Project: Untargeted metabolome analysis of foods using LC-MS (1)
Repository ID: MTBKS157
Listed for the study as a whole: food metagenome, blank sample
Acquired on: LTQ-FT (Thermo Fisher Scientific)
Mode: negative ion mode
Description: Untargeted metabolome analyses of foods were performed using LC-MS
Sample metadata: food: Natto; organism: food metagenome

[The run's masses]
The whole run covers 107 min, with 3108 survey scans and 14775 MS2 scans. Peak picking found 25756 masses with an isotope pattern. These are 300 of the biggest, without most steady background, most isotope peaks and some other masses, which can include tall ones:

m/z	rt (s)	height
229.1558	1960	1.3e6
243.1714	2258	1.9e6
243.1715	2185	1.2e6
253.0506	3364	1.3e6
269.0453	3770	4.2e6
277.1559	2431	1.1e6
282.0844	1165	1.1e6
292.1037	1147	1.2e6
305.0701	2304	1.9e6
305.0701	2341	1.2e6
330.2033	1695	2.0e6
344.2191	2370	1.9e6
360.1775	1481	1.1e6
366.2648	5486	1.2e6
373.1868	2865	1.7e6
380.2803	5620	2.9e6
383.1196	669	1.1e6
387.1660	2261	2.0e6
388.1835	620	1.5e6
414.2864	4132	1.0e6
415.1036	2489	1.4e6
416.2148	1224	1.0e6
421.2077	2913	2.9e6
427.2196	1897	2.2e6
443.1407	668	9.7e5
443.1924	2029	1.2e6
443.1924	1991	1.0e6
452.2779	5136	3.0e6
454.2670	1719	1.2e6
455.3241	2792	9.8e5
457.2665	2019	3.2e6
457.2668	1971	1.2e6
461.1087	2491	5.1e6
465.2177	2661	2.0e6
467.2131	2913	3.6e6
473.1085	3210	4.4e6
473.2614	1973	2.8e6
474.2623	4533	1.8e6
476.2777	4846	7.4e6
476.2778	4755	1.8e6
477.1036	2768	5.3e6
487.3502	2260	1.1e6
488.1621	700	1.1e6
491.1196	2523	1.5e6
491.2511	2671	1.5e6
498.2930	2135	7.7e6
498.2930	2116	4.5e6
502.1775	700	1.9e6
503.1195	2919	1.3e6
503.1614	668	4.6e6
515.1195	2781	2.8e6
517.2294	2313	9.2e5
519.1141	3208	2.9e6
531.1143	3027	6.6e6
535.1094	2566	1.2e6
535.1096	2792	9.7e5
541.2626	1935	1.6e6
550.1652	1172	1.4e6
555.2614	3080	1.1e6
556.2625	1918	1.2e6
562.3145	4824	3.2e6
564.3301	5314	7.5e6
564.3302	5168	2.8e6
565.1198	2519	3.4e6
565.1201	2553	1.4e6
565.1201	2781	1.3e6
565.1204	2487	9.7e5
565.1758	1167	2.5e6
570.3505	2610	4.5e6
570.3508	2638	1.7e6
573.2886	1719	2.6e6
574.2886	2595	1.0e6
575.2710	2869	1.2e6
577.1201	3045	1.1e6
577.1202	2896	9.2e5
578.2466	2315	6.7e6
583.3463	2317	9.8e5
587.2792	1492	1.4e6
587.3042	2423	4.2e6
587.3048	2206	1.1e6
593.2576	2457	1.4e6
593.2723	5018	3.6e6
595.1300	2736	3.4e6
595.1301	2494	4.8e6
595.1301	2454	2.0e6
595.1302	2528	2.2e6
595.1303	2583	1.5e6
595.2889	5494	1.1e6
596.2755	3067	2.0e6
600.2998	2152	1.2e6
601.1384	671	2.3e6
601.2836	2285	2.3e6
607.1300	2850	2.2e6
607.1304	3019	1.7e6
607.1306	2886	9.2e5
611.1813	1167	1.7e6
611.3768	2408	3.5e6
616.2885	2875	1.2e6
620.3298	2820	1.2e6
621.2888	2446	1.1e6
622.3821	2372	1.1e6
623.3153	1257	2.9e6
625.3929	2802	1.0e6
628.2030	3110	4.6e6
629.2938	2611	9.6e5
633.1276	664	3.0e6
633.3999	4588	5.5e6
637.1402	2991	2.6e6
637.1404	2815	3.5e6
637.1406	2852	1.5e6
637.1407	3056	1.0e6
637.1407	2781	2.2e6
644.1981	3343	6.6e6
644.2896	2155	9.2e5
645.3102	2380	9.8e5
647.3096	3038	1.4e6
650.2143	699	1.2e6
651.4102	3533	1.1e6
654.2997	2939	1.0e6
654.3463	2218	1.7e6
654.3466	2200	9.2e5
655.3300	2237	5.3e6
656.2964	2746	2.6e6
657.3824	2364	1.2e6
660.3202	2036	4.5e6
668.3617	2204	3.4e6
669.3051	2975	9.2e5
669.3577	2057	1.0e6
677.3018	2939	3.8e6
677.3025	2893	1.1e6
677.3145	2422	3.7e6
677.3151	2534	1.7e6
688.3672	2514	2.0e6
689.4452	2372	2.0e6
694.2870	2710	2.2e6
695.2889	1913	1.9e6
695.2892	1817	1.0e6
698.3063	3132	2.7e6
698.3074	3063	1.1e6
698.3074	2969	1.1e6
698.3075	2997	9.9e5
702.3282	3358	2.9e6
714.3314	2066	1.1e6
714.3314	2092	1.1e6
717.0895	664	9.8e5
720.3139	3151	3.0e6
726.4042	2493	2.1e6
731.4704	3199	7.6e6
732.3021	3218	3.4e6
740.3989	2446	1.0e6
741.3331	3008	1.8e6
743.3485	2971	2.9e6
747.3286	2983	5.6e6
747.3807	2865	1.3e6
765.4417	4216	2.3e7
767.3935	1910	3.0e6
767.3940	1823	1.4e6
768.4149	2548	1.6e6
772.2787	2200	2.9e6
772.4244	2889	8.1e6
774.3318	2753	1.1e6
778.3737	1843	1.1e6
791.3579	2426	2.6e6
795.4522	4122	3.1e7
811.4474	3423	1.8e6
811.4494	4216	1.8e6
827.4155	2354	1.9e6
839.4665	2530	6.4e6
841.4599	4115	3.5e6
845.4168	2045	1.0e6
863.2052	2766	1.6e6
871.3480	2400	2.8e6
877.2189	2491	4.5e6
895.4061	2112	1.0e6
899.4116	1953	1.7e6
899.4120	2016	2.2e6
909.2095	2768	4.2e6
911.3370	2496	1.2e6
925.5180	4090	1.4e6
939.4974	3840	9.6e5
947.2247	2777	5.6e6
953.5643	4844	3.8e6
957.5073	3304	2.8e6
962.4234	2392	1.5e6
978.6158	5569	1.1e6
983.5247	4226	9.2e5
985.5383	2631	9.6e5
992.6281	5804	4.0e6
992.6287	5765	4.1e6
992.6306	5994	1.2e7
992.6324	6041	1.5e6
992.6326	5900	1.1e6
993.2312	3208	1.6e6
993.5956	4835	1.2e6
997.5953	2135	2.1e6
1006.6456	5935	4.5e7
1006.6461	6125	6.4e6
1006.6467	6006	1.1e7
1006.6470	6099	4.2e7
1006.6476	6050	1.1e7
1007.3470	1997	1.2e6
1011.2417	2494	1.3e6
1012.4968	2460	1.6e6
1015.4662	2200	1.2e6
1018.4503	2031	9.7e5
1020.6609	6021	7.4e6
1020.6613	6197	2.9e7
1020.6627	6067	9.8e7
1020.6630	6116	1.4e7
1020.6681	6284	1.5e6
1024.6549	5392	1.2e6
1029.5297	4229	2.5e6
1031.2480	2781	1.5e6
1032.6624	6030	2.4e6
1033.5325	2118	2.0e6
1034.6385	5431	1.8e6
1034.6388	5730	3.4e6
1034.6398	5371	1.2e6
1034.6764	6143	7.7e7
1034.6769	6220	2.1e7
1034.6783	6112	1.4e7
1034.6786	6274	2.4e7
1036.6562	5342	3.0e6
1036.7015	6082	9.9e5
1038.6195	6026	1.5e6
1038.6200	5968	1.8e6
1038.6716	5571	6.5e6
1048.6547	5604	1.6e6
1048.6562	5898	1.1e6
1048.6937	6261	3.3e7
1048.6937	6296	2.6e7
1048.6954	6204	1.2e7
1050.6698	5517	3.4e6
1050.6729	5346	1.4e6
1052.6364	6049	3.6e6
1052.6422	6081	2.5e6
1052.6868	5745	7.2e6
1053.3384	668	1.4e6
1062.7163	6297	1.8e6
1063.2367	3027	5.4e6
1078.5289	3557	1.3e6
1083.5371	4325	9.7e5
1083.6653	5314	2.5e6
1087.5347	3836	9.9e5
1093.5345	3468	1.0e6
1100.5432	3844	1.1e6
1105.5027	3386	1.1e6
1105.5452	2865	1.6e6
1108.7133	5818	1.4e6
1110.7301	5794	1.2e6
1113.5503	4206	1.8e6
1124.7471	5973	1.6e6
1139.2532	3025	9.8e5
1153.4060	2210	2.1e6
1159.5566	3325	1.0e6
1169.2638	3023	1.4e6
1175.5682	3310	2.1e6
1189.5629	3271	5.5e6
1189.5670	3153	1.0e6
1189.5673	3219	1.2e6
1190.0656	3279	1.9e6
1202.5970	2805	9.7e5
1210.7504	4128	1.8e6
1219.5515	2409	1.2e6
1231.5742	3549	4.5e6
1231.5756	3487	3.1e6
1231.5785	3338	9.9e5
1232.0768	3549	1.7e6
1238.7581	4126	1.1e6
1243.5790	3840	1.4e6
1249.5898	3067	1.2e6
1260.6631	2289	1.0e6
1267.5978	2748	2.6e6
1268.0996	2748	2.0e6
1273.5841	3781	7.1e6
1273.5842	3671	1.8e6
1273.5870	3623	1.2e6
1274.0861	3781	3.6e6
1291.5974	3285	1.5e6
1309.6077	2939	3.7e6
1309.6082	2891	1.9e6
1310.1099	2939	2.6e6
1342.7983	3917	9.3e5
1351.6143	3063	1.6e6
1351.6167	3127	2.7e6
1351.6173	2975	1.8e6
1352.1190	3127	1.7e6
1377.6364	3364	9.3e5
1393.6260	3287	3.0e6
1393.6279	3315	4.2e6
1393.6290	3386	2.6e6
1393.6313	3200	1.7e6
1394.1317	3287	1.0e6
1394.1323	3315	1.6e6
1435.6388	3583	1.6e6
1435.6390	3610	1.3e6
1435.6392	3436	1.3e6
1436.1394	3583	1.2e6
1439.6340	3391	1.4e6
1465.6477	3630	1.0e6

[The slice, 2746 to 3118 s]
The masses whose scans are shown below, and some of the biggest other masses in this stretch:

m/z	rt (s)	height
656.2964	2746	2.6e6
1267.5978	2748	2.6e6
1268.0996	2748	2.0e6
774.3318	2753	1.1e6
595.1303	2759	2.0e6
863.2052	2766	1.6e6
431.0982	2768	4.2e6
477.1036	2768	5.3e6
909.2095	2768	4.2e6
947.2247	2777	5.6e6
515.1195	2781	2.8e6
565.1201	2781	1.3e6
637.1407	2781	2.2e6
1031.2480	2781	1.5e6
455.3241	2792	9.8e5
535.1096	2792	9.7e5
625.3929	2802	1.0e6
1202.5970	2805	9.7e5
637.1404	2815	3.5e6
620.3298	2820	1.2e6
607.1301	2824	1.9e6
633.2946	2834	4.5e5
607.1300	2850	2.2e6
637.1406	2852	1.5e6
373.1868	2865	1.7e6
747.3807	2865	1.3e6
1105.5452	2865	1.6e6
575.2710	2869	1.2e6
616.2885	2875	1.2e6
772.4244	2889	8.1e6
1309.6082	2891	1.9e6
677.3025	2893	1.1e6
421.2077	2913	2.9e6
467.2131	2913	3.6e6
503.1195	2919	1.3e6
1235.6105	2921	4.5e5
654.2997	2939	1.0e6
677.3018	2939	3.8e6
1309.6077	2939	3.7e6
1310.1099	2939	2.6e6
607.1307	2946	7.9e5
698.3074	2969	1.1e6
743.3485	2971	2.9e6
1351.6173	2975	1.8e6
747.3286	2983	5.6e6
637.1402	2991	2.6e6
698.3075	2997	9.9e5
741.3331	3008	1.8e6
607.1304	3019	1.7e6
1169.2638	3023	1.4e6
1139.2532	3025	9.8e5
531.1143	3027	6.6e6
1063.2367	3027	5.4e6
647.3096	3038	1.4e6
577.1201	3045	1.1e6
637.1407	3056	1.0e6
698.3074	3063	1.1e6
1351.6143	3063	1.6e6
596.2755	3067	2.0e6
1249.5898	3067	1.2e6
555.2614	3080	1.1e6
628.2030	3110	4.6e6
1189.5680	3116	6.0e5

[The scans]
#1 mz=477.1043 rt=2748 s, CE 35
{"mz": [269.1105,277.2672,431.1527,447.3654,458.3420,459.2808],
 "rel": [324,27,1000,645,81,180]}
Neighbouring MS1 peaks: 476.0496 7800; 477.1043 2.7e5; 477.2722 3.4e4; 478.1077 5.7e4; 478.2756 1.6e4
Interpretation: Ion formula probably C22H21O12-. This scan alone may not settle the call. Some main peaks are unassigned, so the spectrum may be mixed.

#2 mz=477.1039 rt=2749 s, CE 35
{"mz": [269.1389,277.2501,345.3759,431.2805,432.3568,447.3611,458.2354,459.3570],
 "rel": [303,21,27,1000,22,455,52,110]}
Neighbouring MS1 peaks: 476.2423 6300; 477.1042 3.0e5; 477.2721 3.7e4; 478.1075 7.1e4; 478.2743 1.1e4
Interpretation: Ion formula probably C22H21O12-. This scan alone may not settle the call. Some main peaks are unassigned, so the spectrum may be mixed.

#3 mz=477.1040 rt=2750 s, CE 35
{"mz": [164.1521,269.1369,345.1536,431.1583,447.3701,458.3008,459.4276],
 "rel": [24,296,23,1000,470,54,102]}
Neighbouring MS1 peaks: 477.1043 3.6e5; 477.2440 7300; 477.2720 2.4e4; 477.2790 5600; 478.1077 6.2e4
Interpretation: Ion formula probably C22H21O12-. This scan alone may not settle the call. Some main peaks are unassigned, so the spectrum may be mixed.

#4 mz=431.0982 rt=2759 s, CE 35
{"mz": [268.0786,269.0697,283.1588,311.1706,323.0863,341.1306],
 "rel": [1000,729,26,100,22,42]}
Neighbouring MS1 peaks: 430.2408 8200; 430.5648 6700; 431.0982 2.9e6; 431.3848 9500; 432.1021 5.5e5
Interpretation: Elutes with scan 1, and together they fit one molecule, C21H20O10, as [M+HCOO]- there and [M-H]- here. That would make the ion C21H19O10-.

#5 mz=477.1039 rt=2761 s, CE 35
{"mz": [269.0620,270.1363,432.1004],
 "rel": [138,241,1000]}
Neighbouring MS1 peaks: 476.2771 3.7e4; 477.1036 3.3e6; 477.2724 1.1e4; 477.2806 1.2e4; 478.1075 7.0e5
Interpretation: Ion formula probably C22H21O12-. This scan alone may not settle the call. Some main peaks are unassigned, so the spectrum may be mixed.

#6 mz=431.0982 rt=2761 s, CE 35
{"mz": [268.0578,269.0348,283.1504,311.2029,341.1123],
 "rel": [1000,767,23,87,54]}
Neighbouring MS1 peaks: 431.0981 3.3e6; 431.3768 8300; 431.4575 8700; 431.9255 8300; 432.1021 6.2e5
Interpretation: This mass peaks at the same time as that of scan 1, and together they fit one molecule, C21H20O10, as [M+HCOO]- there and [M-H]- here. So this ion is probably C21H19O10-.

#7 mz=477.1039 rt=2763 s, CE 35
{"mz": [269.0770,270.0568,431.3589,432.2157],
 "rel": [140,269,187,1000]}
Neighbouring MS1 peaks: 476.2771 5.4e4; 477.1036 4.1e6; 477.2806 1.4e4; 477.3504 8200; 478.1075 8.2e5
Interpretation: Ion formula probably C22H21O12-. This scan alone may not settle the call. Some main peaks are unassigned, so the spectrum may be mixed.

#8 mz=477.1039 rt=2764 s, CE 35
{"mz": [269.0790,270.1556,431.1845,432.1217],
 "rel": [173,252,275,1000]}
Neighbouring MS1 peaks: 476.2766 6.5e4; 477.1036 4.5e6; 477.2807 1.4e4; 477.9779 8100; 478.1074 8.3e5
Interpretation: Ion formula probably C22H21O12-. This scan alone may not settle the call. Some main peaks are unassigned, so the spectrum may be mixed.

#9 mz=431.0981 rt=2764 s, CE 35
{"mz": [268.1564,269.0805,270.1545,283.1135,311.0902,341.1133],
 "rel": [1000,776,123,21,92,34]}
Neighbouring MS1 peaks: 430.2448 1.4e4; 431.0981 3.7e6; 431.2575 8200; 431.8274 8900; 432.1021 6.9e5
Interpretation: This mass peaks at the same time as that of scan 1, and together they fit one molecule, C21H20O10, as [M+HCOO]- there and [M-H]- here. The ion is then C21H19O10-.

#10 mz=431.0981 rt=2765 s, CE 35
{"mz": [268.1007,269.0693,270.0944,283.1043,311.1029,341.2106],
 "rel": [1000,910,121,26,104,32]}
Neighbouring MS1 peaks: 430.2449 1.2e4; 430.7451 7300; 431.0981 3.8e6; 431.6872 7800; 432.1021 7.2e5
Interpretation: This mass peaks at the same time as that of scan 1, and together they fit one molecule, C21H20O10, as [M+HCOO]- there and [M-H]- here. So this ion is probably C21H19O10-.

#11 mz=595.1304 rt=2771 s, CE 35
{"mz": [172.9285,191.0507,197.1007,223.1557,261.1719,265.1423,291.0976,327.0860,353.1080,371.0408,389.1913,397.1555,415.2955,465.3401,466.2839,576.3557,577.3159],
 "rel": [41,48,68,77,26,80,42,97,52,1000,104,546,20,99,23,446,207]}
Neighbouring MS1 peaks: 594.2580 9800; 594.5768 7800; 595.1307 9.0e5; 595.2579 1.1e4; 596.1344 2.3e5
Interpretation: Ion formula probably C26H27O16-. Some main peaks are unassigned, so the spectrum may be mixed.

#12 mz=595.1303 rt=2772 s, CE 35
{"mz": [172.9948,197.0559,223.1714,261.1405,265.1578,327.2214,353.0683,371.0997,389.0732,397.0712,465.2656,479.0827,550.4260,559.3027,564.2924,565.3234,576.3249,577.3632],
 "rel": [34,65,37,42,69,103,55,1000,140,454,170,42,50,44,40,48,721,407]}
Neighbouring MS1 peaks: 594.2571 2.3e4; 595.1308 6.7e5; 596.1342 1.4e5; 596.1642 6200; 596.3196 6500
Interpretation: Ion formula probably C26H27O16-.
Peak formulas, by exact mass: 479.0827 = C21H19O13-; 397.0712 = C24H13O6-; 389.0732 = C15H17O12-; 371.0997 = C16H19O10-; 353.0683 = C19H13O7-; 265.1578 = C19H21O-

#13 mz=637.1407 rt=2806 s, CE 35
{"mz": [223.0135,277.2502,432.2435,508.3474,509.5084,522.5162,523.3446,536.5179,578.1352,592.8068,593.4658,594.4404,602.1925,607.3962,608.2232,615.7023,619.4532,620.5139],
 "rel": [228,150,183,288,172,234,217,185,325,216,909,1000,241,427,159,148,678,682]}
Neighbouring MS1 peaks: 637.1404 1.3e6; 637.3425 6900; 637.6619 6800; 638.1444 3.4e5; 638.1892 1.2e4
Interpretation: Ion formula probably C28H29O17-. Some main peaks are unassigned, so the spectrum may be mixed.

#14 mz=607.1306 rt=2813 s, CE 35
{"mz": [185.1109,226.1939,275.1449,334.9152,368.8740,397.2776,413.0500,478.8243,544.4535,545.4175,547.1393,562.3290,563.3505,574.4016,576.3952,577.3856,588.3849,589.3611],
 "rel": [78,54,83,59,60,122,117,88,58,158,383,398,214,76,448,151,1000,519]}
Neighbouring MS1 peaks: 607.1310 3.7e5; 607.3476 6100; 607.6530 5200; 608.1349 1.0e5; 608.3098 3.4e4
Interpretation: Ion formula probably C27H27O16-. Some main peaks are unassigned, so the spectrum may be mixed.

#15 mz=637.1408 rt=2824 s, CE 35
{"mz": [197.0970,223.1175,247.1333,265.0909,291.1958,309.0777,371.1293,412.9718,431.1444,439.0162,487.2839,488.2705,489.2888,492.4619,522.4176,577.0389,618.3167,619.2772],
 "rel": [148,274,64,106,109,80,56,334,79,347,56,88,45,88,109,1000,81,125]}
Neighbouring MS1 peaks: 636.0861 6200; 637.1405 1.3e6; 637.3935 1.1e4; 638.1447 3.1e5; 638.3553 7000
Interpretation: Ion formula probably C28H29O17-. Some main peaks are unassigned, so the spectrum may be mixed.

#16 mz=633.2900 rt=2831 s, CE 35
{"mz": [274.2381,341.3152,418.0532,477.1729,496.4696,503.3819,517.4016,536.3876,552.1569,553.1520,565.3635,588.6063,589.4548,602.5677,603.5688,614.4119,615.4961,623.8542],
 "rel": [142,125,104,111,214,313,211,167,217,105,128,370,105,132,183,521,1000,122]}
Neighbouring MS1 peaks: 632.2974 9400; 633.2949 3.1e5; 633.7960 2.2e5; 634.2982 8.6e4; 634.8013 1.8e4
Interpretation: Reads as multiply charged ion. Another ion of the same compound would help confirm this.

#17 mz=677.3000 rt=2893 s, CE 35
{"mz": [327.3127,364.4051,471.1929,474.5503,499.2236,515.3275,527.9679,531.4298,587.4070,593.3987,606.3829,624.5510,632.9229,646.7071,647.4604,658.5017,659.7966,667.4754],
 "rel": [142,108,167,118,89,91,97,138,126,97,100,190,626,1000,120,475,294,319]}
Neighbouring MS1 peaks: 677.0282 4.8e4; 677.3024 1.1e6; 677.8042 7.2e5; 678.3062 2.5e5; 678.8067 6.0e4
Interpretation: Reads as multiply charged ion. Another ion of the same compound would help confirm this.

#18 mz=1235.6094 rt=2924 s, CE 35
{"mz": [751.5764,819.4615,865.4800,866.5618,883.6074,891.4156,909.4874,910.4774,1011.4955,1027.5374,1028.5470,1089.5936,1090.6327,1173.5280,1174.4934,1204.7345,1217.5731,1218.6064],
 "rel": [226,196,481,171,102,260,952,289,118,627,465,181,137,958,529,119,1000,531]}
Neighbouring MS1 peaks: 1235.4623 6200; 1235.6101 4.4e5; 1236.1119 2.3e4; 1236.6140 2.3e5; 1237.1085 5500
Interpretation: Ion formula probably C59H95O27-.
Peak formulas, by exact mass: 1173.5280 = C56H85O26-; 1027.5374 = C48H83O23-; 865.4800 = C42H73O18-; 751.5764 = C44H79O9-

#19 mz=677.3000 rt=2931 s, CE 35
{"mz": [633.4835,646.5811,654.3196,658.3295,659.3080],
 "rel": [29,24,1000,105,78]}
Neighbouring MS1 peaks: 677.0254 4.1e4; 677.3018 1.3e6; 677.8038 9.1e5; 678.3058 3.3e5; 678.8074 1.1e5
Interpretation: Reads as multiply charged ion. Another ion of the same compound would help confirm this.

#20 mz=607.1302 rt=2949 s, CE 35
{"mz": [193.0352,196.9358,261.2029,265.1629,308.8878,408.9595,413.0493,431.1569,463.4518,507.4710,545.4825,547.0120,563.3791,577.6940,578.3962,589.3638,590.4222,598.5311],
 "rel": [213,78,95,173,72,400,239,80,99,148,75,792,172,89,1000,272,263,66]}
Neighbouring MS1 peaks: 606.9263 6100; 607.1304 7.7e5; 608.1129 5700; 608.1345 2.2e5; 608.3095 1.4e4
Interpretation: Ion formula probably C27H27O16-. Some main peaks are unassigned, so the spectrum may be mixed.

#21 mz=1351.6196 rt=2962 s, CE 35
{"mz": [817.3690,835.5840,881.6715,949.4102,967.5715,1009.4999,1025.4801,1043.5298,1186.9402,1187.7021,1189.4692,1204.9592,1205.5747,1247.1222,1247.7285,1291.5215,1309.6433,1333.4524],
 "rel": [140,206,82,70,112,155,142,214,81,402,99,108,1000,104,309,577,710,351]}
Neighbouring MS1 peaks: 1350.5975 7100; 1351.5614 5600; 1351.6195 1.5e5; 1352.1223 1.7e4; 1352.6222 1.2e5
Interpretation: Ion formula probably C63H99O31-. Some main peaks are unassigned, so the spectrum may be mixed.

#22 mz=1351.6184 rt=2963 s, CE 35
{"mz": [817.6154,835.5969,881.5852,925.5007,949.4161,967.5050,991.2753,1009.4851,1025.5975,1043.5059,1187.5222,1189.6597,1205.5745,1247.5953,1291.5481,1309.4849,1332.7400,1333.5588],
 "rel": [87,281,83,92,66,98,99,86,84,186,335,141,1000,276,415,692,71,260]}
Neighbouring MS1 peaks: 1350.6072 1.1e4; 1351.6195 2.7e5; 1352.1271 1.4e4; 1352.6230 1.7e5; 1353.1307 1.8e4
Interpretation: Ion formula probably C63H99O31-.
Chance of each structure for C63H100O31 [M-H]-: Foetidissimoside b, CC1OC(OC2C(OC(=O)C34CCC(C)(C)CC3C3=CCC5C6(C)CCC(OC7OC(C(=O)O)C(O)C(O)C7O)C(C)(C)C6CCC5(C)C3(C)CC4O)OCC(O)C2O)C(O)C(OC2OCC(O)C(OC3OC(CO)C(O)C(O)C3O)C2O)C1OC1OCC(O)C(O)C1O (0.10); other (0.90)
Peak formulas, by exact mass: 1291.5481 = C60H91O30- (loss of C3H8O); 991.2753 = C38H55O30-; 835.5969 = C48H83O11-

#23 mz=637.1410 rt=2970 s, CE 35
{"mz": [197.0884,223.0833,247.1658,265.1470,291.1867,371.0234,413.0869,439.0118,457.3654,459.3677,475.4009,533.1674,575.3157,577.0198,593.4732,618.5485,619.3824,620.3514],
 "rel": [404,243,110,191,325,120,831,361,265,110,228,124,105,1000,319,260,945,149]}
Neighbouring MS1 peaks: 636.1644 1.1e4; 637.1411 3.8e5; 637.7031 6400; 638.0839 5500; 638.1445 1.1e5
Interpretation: Ion formula probably C28H29O17-. Some main peaks are unassigned, so the spectrum may be mixed.

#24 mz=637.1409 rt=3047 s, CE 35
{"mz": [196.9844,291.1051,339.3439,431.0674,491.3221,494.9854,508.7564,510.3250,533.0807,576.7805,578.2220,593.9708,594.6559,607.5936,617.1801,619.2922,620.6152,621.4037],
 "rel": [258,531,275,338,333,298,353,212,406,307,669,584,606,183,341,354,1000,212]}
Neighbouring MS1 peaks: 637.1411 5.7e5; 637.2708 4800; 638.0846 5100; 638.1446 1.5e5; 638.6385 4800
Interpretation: Ion formula probably C28H29O17-. Some main peaks are unassigned, so the spectrum may be mixed.

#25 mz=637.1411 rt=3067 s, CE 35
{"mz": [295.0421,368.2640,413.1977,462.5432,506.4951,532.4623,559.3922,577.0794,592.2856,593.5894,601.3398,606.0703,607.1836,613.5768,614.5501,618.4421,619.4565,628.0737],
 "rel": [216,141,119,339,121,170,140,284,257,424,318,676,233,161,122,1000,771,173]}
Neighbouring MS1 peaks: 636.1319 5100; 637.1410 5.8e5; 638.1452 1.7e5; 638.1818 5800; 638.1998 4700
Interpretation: Ion formula probably C28H29O17-. Some main peaks are unassigned, so the spectrum may be mixed.

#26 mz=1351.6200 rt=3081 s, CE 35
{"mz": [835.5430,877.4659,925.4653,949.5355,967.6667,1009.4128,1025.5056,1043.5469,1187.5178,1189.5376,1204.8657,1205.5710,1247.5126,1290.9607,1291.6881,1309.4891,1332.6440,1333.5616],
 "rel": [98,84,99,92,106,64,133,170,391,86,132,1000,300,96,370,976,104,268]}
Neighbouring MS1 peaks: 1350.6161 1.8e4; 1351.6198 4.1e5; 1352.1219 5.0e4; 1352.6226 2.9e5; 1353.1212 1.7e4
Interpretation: Ion formula probably C63H99O31-. Some main peaks are unassigned, so the spectrum may be mixed.

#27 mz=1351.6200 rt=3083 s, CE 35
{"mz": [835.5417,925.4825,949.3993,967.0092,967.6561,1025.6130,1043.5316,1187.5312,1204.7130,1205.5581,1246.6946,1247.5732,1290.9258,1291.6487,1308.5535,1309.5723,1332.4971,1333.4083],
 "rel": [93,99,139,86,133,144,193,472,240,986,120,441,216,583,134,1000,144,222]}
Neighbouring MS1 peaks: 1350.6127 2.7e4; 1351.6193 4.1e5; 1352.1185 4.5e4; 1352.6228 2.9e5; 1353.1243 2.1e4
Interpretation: Ion formula probably C63H99O31-.
Chance of each structure for C63H100O31 [M-H]-: Foetidissimoside b, CC1OC(OC2C(OC(=O)C34CCC(C)(C)CC3C3=CCC5C6(C)CCC(OC7OC(C(=O)O)C(O)C(O)C7O)C(C)(C)C6CCC5(C)C3(C)CC4O)OCC(O)C2O)C(O)C(OC2OCC(O)C(OC3OC(CO)C(O)C(O)C3O)C2O)C1OC1OCC(O)C(O)C1O (0.15); other (0.85)
Peak formulas, by exact mass: 1309.5723 = C60H93O31- (loss of C3H6); 1247.5732 = C59H91O28-; 1205.5581 = C57H89O27-; 1043.5316 = C48H83O24-

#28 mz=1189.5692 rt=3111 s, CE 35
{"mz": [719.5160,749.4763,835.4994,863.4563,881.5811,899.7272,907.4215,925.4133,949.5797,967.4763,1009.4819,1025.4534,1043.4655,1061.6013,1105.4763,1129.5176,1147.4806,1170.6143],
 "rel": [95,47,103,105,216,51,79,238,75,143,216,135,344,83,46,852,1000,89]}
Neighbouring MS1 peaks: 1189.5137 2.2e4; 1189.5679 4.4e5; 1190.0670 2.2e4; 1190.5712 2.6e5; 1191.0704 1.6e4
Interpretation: Ion formula probably C57H89O26-.
Peak formulas, by exact mass: 1129.5176 = C54H81O25- (loss of C3H8O); 967.4763 = C45H75O22-; 749.4763 = C38H69O14-; 719.5160 = C42H71O9-

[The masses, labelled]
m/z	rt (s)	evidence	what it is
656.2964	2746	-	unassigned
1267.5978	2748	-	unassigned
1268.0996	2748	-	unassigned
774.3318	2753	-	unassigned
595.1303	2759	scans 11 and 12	tentatively C26H27O16- (the spectrum may be mixed)
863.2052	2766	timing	probably [2M-H]- of the molecule that gives 477.1036 (tentatively C21H20O10)
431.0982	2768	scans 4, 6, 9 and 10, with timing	probably [M-H]- of the molecule that gives 477.1036 (tentatively C21H20O10)
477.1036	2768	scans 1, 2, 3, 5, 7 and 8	tentatively C22H21O12- (the spectrum may be mixed), which with 431.0982 and 863.2052 fits [M+HCOO]- of C21H20O10
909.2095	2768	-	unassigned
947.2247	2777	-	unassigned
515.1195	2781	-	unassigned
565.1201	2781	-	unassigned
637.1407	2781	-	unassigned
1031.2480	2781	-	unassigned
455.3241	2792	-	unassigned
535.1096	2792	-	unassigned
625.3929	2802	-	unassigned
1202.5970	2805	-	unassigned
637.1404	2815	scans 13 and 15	tentatively C28H29O17- (the spectrum may be mixed)
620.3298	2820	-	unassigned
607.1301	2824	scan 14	tentatively C27H27O16- (the spectrum may be mixed)
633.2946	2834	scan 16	probably a multiply charged ion
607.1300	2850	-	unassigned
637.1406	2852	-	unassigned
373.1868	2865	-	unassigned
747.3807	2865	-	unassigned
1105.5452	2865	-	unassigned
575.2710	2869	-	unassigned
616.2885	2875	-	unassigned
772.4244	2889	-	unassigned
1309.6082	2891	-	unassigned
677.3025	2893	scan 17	probably a multiply charged ion
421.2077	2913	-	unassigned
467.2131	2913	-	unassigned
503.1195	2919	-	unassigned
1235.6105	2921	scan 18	tentatively C59H95O27-
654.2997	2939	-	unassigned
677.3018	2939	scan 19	probably a multiply charged ion
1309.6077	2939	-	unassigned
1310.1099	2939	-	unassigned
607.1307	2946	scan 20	tentatively C27H27O16- (the spectrum may be mixed)
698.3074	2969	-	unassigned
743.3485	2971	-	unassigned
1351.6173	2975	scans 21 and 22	tentatively C63H99O31- (the spectrum may be mixed)
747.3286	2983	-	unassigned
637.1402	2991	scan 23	tentatively C28H29O17- (the spectrum may be mixed)
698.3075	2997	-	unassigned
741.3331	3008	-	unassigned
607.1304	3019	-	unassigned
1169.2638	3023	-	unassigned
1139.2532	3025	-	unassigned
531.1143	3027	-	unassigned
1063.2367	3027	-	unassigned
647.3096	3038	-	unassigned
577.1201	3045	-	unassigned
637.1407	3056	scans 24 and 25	tentatively C28H29O17- (the spectrum may be mixed)
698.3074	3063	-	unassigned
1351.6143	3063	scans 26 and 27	tentatively C63H99O31- (the spectrum may be mixed)
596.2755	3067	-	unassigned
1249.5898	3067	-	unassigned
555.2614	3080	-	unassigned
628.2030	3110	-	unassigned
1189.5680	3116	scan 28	tentatively C57H89O26-

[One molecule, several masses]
- At 2768 s, 3 masses probably come from one molecule, C21H20O10: 477.1036 [M+HCOO]-, 431.0982 [M-H]- and 863.2052 [2M-H]-.